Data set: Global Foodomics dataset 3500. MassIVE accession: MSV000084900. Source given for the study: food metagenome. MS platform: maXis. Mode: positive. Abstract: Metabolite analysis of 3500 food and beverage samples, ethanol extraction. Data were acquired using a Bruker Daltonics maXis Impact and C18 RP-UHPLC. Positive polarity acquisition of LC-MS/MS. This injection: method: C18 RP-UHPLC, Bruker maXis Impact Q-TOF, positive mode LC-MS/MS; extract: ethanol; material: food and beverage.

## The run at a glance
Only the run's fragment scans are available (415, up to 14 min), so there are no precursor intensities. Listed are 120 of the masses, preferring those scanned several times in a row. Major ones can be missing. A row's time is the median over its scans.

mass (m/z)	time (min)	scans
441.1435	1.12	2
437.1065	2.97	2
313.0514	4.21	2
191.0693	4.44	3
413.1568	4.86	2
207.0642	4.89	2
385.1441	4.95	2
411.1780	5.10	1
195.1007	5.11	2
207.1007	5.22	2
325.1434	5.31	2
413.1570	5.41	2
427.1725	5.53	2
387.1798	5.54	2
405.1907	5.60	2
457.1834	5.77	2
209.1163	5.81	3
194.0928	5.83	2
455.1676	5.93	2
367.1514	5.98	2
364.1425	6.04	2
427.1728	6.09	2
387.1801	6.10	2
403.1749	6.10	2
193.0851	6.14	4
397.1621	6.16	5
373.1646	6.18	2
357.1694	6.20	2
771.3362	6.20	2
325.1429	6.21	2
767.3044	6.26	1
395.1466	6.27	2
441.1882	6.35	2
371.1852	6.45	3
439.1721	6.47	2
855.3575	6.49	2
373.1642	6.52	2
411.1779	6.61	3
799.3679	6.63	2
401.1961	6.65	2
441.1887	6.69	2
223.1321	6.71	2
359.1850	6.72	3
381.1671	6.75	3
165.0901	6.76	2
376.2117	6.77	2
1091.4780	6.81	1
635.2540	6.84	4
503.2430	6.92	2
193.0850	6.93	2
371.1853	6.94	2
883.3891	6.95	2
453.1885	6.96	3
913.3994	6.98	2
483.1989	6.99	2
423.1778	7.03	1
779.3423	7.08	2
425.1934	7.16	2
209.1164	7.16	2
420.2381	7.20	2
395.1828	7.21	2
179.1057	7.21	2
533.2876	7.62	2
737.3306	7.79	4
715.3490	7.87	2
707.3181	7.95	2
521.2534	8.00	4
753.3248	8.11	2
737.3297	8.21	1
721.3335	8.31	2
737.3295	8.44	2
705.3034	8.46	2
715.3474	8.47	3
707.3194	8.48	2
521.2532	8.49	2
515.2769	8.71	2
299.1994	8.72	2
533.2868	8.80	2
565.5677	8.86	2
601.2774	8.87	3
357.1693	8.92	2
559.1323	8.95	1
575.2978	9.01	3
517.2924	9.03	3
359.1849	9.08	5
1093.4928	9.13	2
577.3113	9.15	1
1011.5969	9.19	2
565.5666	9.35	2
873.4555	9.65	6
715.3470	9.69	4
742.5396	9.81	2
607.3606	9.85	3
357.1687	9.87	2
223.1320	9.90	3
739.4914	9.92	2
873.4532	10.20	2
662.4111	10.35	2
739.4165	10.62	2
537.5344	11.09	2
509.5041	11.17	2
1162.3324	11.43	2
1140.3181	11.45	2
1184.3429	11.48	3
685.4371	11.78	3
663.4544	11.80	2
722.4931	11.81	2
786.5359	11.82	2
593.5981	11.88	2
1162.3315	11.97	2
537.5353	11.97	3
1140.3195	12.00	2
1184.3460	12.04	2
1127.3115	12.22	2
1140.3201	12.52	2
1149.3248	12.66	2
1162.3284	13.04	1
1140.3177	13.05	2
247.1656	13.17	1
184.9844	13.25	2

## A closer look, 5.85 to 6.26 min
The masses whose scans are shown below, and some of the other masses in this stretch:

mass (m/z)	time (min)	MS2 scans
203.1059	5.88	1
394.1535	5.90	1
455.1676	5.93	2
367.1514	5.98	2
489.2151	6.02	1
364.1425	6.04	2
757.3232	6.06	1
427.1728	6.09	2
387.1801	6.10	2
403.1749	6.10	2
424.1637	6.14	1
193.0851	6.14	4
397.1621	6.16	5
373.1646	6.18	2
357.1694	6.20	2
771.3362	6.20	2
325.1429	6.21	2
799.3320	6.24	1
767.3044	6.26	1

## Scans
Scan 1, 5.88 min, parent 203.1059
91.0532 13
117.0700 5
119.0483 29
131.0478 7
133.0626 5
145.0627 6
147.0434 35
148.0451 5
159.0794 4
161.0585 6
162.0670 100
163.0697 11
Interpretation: Ion formula C13H15O2+; adduct and structure open. (p = 1.00).
Peak assignments: 91.0532 C7H7+ | 117.0700 C9H9+ | 119.0483 C8H7O+ | 131.0478 C9H7O+ | 147.0434 C9H7O2+ | 159.0794 C11H11O+ | 161.0585 C10H9O2+ | 162.0670 C10H10O2+•

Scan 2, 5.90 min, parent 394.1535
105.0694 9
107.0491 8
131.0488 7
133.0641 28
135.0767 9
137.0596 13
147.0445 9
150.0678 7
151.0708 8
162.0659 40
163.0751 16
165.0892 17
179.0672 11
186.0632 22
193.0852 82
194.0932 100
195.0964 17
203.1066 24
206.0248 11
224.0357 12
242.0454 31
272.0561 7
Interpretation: Small ions: 107.0491 C7H7O+, 105.0694 C8H9+.

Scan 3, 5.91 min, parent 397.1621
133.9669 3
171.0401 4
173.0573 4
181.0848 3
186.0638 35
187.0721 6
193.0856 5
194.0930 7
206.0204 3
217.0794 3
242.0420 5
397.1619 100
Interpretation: Best ion formula, uncertain: C21H26NaO6+. (p = 0.59).
Structure candidates for C21H26O6 [M+Na]+, most likely first: CC=Cc1ccc(OC(C)C(O)c2cc(OC)c(O)c(OC)c2)c(OC)c1: 17% | C=CCc1ccc(OC(CO)C(O)c2ccc(OC)c(OC)c2)c(OC)c1: 8% | CC=Cc1ccc(OC(C)C(O)c2cc(O)c(OC)c(OC)c2)c(OC)c1: 7% | other: 68%
Peak assignments: 171.0401 C9H8NaO2+ | 173.0573 C9H10NaO2+ | 181.0848 C10H13O3+ | 186.0638 C10H11NaO2+• | 187.0721 C10H12NaO2+ | 193.0856 C11H13O3+ | 194.0930 C11H14O3+• | 397.1619 C21H26NaO6+ precursor

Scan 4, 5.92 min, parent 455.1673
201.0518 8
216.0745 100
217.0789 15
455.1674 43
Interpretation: Ion C23H28NaO8+, likely [M+Na]+ of C23H28O8; structure open. (p = 0.97).
Peak assignments: 201.0518 C10H10NaO3+ | 216.0745 C11H13NaO3+• | 455.1674 C23H28NaO8+ precursor

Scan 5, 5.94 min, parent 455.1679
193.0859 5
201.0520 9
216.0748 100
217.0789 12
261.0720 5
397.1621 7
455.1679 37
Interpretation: Ion C23H28NaO8+, likely [M+Na]+ of C23H28O8; structure open. (p = 0.97).
Peak assignments: 193.0859 C11H13O3+ | 216.0748 C11H13NaO3+• | 261.0720 C12H14NaO5+ | 455.1679 C23H28NaO8+ precursor

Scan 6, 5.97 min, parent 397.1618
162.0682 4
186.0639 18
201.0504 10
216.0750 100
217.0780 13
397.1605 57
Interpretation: 4-[2-(2,6-dimethoxy-4-prop-2-enylphenoxy)-1-hydroxypropyl]-2-methoxyphenol, C21H26O6, [M+Na]+, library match (level 2). SMILES C=CCc1cc(OC)c(OC(C)C(O)c2ccc(O)c(OC)c2)c(OC)c1. Compound class: Lignans, neolignans and related compounds.
Peak assignments: 201.0504 C10H10NaO3+ | 216.0750 C11H13NaO3+• | 397.1605 C21H26NaO6+ precursor

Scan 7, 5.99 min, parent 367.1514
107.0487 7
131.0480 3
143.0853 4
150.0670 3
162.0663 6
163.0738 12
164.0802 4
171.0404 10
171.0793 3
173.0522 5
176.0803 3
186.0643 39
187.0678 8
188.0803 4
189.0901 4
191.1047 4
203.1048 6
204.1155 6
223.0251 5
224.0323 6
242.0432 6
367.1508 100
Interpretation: Best ion formula, uncertain: C20H24NaO5+. (p = 0.61).
Structure candidates for C20H24O5 [M+Na]+, most likely first: C=CCc1ccc(OC(C)C(O)c2ccc(O)c(OC)c2)c(OC)c1: 29% | CC=Cc1ccc(OC(C)C(O)c2ccc(O)c(OC)c2)c(OC)c1: 18% | other: 53%
Peak assignments: 107.0487 C7H7O+ | 131.0480 C9H7O+ | 143.0853 C11H11+ | 162.0663 C10H10O2+• | 163.0738 C10H11O2+ | 171.0404 C9H8NaO2+ | 171.0793 C12H11O+ | 186.0643 C10H11NaO2+• | 188.0803 C10H13NaO2+• | 189.0901 C12H13O2+ | 203.1048 C13H15O2+ | 367.1508 C20H24NaO5+ precursor

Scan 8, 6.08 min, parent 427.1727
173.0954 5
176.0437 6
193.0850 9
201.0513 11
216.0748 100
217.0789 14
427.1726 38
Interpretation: Ion C22H28NaO7+, likely [M+Na]+ of C22H28O7; structure open. (p = 0.98).
Peak assignments: 173.0954 C12H13O+ | 193.0850 C11H13O3+ | 201.0513 C10H10NaO3+ | 216.0748 C11H13NaO3+• | 427.1726 C22H28NaO7+ precursor

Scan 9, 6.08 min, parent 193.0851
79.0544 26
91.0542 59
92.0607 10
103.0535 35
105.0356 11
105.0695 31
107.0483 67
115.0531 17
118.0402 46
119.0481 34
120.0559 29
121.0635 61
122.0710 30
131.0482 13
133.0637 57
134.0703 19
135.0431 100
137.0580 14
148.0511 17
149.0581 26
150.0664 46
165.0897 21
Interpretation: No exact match. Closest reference: 3,4-Dimethoxycinnamic acid, COc1ccc(C=CC(=O)O)cc1OC ([M+H-H2O]+ 191.0703), shifted by +2.0157 (+H2). That gives C11H13O3+. The link is tentative.
Peak assignments: 79.0544 C6H7+ | 91.0542 C7H7+ | 92.0607 C7H8+• | 103.0535 C8H7+ | 105.0695 C8H9+ | 107.0483 C7H7O+ | 115.0531 C9H7+ | 118.0402 C8H6O+• | 119.0481 C8H7O+ | 120.0559 C8H8O+• | 121.0635 C8H9O+ | 122.0710 C8H10O+• | 131.0482 C9H7O+ | 133.0637 C9H9O+ | 135.0431 C8H7O2+ | 148.0511 C9H8O2+• | 149.0581 C9H9O2+ | 150.0664 C9H10O2+• | 165.0897 C10H13O2+

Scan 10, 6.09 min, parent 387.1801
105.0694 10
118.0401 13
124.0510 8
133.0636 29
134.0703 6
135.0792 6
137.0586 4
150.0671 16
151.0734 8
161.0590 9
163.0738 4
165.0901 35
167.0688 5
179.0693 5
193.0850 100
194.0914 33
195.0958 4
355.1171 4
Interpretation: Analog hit: 2-(4-Allyl-2,6-dimethoxyphenoxy)-1-(3,4,5-trimethoxyphenyl)-1-propanol | C=CCc1cc(OC)c(OC(C)C(O)c2cc(OC)c(OC)c(OC)c2)c(OC)c1 | [M+H-H2O]+ | delta -14.0157 | -CH2. That gives C22H27O6+. The scaffold is a hypothesis.
Peak assignments: 105.0694 C8H9+ | 118.0401 C8H6O+• | 133.0636 C9H9O+ | 135.0792 C9H11O+ | 137.0586 C8H9O2+ | 150.0671 C9H10O2+• | 161.0590 C10H9O2+ | 163.0738 C10H11O2+ | 165.0901 C10H13O2+ | 179.0693 C10H11O3+ | 193.0850 C11H13O3+ | 194.0914 C11H14O3+•

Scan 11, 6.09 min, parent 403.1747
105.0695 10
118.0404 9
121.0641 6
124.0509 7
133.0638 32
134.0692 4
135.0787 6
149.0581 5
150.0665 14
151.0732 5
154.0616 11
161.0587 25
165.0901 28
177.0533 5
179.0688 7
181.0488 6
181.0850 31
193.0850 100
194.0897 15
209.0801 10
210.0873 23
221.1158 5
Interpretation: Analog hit: 2-(4-Allyl-2,6-dimethoxyphenoxy)-1-(3,4,5-trimethoxyphenyl)-1-propanol | C=CCc1cc(OC)c(OC(C)C(O)c2cc(OC)c(OC)c(OC)c2)c(OC)c1 | [M+H-H2O]+ | delta +1.9793 | +O -CH2. That gives C22H27O7+. The link is tentative.
Peak assignments: 105.0695 C8H9+ | 121.0641 C8H9O+ | 133.0638 C9H9O+ | 135.0787 C9H11O+ | 149.0581 C9H9O2+ | 150.0665 C9H10O2+• | 161.0587 C10H9O2+ | 165.0901 C10H13O2+ | 177.0533 C10H9O3+ | 179.0688 C10H11O3+ | 193.0850 C11H13O3+ | 209.0801 C11H13O4+ | 210.0873 C11H14O4+•

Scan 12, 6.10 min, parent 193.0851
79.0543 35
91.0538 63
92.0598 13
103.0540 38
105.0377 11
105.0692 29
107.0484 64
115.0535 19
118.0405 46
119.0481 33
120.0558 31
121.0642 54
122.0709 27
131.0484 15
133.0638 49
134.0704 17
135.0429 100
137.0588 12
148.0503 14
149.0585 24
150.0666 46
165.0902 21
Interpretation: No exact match. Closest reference: Citropten, COc1cc(OC)c2ccc(=O)oc2c1 ([M+H]+ 207.0652), shifted by -13.9793 (+H2 -O). So [M+H]+ of C11H12O3. The link is tentative.
Peak assignments: 79.0543 C6H7+ | 91.0538 C7H7+ | 103.0540 C8H7+ | 105.0692 C8H9+ | 107.0484 C7H7O+ | 118.0405 C8H6O+• | 119.0481 C8H7O+ | 120.0558 C8H8O+• | 121.0642 C8H9O+ | 122.0709 C8H10O+• | 131.0484 C9H7O+ | 133.0638 C9H9O+ | 135.0429 C8H7O2+ | 148.0503 C9H8O2+• | 149.0585 C9H9O2+ | 150.0666 C9H10O2+•

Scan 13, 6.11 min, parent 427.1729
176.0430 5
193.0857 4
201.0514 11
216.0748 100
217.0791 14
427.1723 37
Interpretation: Ion C22H28NaO7+, likely [M+Na]+ of C22H28O7; structure open. (p = 0.85).
Structure candidates for C22H28O7 [M+Na]+, most likely first: C=CCc1cc(OC)c(OC(C)C(O)c2cc(OC)c(O)c(OC)c2)c(OC)c1: 17% | C=CCc1cc(OC)c(OC(C)C(O)c2cc(O)c(OC)c(OC)c2)c(OC)c1: 12% | other: 71%
Peak assignments: 193.0857 C11H13O3+ | 201.0514 C10H10NaO3+ | 216.0748 C11H13NaO3+• | 427.1723 C22H28NaO7+ precursor

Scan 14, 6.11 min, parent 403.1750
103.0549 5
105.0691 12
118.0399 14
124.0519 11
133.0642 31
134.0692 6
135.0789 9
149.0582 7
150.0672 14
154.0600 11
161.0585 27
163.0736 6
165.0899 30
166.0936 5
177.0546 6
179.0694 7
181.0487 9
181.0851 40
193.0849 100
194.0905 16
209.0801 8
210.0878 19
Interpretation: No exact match. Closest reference: 2-(4-Allyl-2,6-dimethoxyphenoxy)-1-(3,4,5-trimethoxyphenyl)-1-propanol, C=CCc1cc(OC)c(OC(C)C(O)c2cc(OC)c(OC)c(OC)c2)c(OC)c1 ([M+H-H2O]+ 401.1959), shifted by +1.9793 (+O -CH2). That gives C22H27O7+. The scaffold is a hypothesis.
Peak assignments: 105.0691 C8H9+ | 118.0399 C8H6O+• | 124.0519 C7H8O2+• | 133.0642 C9H9O+ | 135.0789 C9H11O+ | 149.0582 C9H9O2+ | 150.0672 C9H10O2+• | 161.0585 C10H9O2+ | 163.0736 C10H11O2+ | 165.0899 C10H13O2+ | 177.0546 C10H9O3+ | 179.0694 C10H11O3+ | 193.0849 C11H13O3+ | 209.0801 C11H13O4+ | 210.0878 C11H14O4+•

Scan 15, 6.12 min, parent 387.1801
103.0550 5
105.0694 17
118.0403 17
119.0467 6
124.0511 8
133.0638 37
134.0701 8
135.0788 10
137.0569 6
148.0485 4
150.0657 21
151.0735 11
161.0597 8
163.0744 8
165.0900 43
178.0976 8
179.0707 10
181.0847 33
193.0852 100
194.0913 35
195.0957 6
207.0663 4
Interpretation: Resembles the [M+H-H2O]+ spectrum of 2-(4-Allyl-2,6-dimethoxyphenoxy)-1-(3,4,5-trimethoxyphenyl)-1-propanol (C=CCc1cc(OC)c(OC(C)C(O)c2cc(OC)c(OC)c(OC)c2)c(OC)c1, m/z 401.1959); the precursor differs by -CH2. That gives C22H27O6+. The scaffold is a hypothesis.
Peak assignments: 105.0694 C8H9+ | 118.0403 C8H6O+• | 133.0638 C9H9O+ | 135.0788 C9H11O+ | 150.0657 C9H10O2+• | 151.0735 C9H11O2+ | 161.0597 C10H9O2+ | 163.0744 C10H11O2+ | 165.0900 C10H13O2+ | 179.0707 C10H11O3+ | 181.0847 C10H13O3+ | 193.0852 C11H13O3+

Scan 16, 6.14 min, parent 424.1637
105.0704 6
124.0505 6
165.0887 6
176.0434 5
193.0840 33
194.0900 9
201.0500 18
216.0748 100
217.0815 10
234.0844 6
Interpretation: Small ions: 105.0704 C8H9+.

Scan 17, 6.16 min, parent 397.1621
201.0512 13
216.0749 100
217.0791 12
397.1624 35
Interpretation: [M+Na]+, C21H26O6, C=CCc1cc(OC)c(OC(C)C(O)c2ccc(O)c(OC)c2)c(OC)c1, 4-[2-(2,6-dimethoxy-4-prop-2-enylphenoxy)-1-hydroxypropyl]-2-methoxyphenol [level 2] Isomers are not excluded. Belongs to Lignans, neolignans and related compounds.
Peak assignments: 201.0512 C10H10NaO3+ | 216.0749 C11H13NaO3+• | 397.1624 C21H26NaO6+ precursor

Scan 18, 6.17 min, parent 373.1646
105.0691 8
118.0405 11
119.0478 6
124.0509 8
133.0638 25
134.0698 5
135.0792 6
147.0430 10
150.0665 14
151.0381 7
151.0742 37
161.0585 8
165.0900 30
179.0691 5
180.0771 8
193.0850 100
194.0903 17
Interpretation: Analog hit: 2-(4-Allyl-2,6-dimethoxyphenoxy)-1-(3,4,5-trimethoxyphenyl)-1-propanol | C=CCc1cc(OC)c(OC(C)C(O)c2cc(OC)c(OC)c(OC)c2)c(OC)c1 | [M+H-H2O]+ | delta -28.0313 | -C2H4. Ion formula C21H25O6+. The scaffold is a hypothesis.
Peak assignments: 105.0691 C8H9+ | 118.0405 C8H6O+• | 119.0478 C8H7O+ | 133.0638 C9H9O+ | 135.0792 C9H11O+ | 150.0665 C9H10O2+• | 151.0742 C9H11O2+ | 161.0585 C10H9O2+ | 165.0900 C10H13O2+ | 179.0691 C10H11O3+ | 193.0850 C11H13O3+

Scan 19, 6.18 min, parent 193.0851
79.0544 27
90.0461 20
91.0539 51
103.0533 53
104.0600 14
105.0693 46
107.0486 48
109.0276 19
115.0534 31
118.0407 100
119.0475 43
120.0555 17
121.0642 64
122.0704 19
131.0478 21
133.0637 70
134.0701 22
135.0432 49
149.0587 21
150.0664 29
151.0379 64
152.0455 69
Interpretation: Ion formula C11H13O3+; adduct and structure open. (p = 1.00).
Peak assignments: 79.0544 C6H7+ | 90.0461 C7H6+• | 91.0539 C7H7+ | 103.0533 C8H7+ | 105.0693 C8H9+ | 107.0486 C7H7O+ | 109.0276 C6H5O2+ | 115.0534 C9H7+ | 118.0407 C8H6O+• | 119.0475 C8H7O+ | 120.0555 C8H8O+• | 121.0642 C8H9O+ | 131.0478 C9H7O+ | 133.0637 C9H9O+ | 135.0432 C8H7O2+ | 149.0587 C9H9O2+ | 150.0664 C9H10O2+• | 151.0379 C8H7O3+ | 152.0455 C8H8O3+•

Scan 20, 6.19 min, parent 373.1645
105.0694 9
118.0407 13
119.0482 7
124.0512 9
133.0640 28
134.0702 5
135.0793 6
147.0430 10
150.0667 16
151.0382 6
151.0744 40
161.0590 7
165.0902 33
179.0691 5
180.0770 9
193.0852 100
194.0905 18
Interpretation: Level 3: related to the [M+H-H2O]+ ion of 2-(4-Allyl-2,6-dimethoxyphenoxy)-1-(3,4,5-trimethoxyphenyl)-1-propanol, C=CCc1cc(OC)c(OC(C)C(O)c2cc(OC)c(OC)c(OC)c2)c(OC)c1, with -C2H4 (-28.0313 Da). That gives C21H25O6+. The scaffold is a hypothesis.
Peak assignments: 105.0694 C8H9+ | 118.0407 C8H6O+• | 119.0482 C8H7O+ | 133.0640 C9H9O+ | 135.0793 C9H11O+ | 150.0667 C9H10O2+• | 151.0744 C9H11O2+ | 161.0590 C10H9O2+ | 165.0902 C10H13O2+ | 179.0691 C10H11O3+ | 193.0852 C11H13O3+

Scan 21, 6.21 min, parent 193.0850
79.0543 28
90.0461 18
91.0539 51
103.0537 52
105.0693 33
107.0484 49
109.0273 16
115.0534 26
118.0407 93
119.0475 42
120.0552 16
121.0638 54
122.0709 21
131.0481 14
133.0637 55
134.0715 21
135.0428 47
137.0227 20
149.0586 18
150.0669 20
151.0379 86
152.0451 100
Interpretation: Ion formula C11H13O3+; adduct and structure open. (p = 1.00).
Peak assignments: 79.0543 C6H7+ | 90.0461 C7H6+• | 91.0539 C7H7+ | 103.0537 C8H7+ | 105.0693 C8H9+ | 107.0484 C7H7O+ | 109.0273 C6H5O2+ | 115.0534 C9H7+ | 118.0407 C8H6O+• | 119.0475 C8H7O+ | 120.0552 C8H8O+• | 121.0638 C8H9O+ | 122.0709 C8H10O+• | 131.0481 C9H7O+ | 133.0637 C9H9O+ | 134.0715 C9H10O+• | 135.0428 C8H7O2+ | 137.0227 C7H5O3+ | 149.0586 C9H9O2+ | 150.0669 C9H10O2+• | 151.0379 C8H7O3+ | 152.0451 C8H8O3+•

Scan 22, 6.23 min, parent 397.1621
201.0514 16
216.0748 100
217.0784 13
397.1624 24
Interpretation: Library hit: 4-[2-(2,6-dimethoxy-4-prop-2-enylphenoxy)-1-hydroxypropyl]-2-methoxyphenol; C21H26O6; [M+Na]+; C=CCc1cc(OC)c(OC(C)C(O)c2ccc(O)c(OC)c2)c(OC)c1. Isomers are not excluded. Class: Lignans, neolignans and related compounds.
Peak assignments: 201.0514 C10H10NaO3+ | 216.0748 C11H13NaO3+• | 397.1624 C21H26NaO6+ precursor

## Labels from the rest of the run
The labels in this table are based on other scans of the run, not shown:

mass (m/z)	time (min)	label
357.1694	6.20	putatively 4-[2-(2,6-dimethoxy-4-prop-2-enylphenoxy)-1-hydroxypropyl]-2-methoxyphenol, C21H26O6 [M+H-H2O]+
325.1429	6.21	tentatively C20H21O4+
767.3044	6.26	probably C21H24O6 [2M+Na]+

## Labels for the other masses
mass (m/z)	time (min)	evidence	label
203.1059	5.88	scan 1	C13H15O2+
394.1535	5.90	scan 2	unlabelled
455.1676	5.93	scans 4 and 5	probably C23H28O8 [M+Na]+
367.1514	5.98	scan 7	tentatively C20H24NaO5+
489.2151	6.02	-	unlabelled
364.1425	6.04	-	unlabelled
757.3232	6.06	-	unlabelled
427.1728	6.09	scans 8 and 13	probably C22H28O7 [M+Na]+
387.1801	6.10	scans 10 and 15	C22H27O6+
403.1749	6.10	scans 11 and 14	C22H27O7+
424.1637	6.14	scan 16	unlabelled
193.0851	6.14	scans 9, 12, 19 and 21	probably C11H12O3 [M+H]+
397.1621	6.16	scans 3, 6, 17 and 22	putatively 4-[2-(2,6-dimethoxy-4-prop-2-enylphenoxy)-1-hydroxypropyl]-2-methoxyphenol, C21H26O6 [M+Na]+
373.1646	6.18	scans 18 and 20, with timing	probably [M+H]+ of the molecule that gives 767.3044 (C21H24O6)
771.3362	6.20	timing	probably [2M+Na]+ of the molecule that gives 397.1621 (C21H26O6)
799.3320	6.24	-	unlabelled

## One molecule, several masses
- At 6.16 min, 2 masses probably come from one molecule, putatively 4-[2-(2,6-dimethoxy-4-prop-2-enylphenoxy)-1-hydroxypropyl]-2-methoxyphenol (C21H26O6): 397.1621 [M+Na]+ and 771.3362 [2M+Na]+.
- At 6.26 min, 2 masses probably come from one molecule, C21H24O6: 767.3044 [2M+Na]+ and 373.1646 [M+H]+.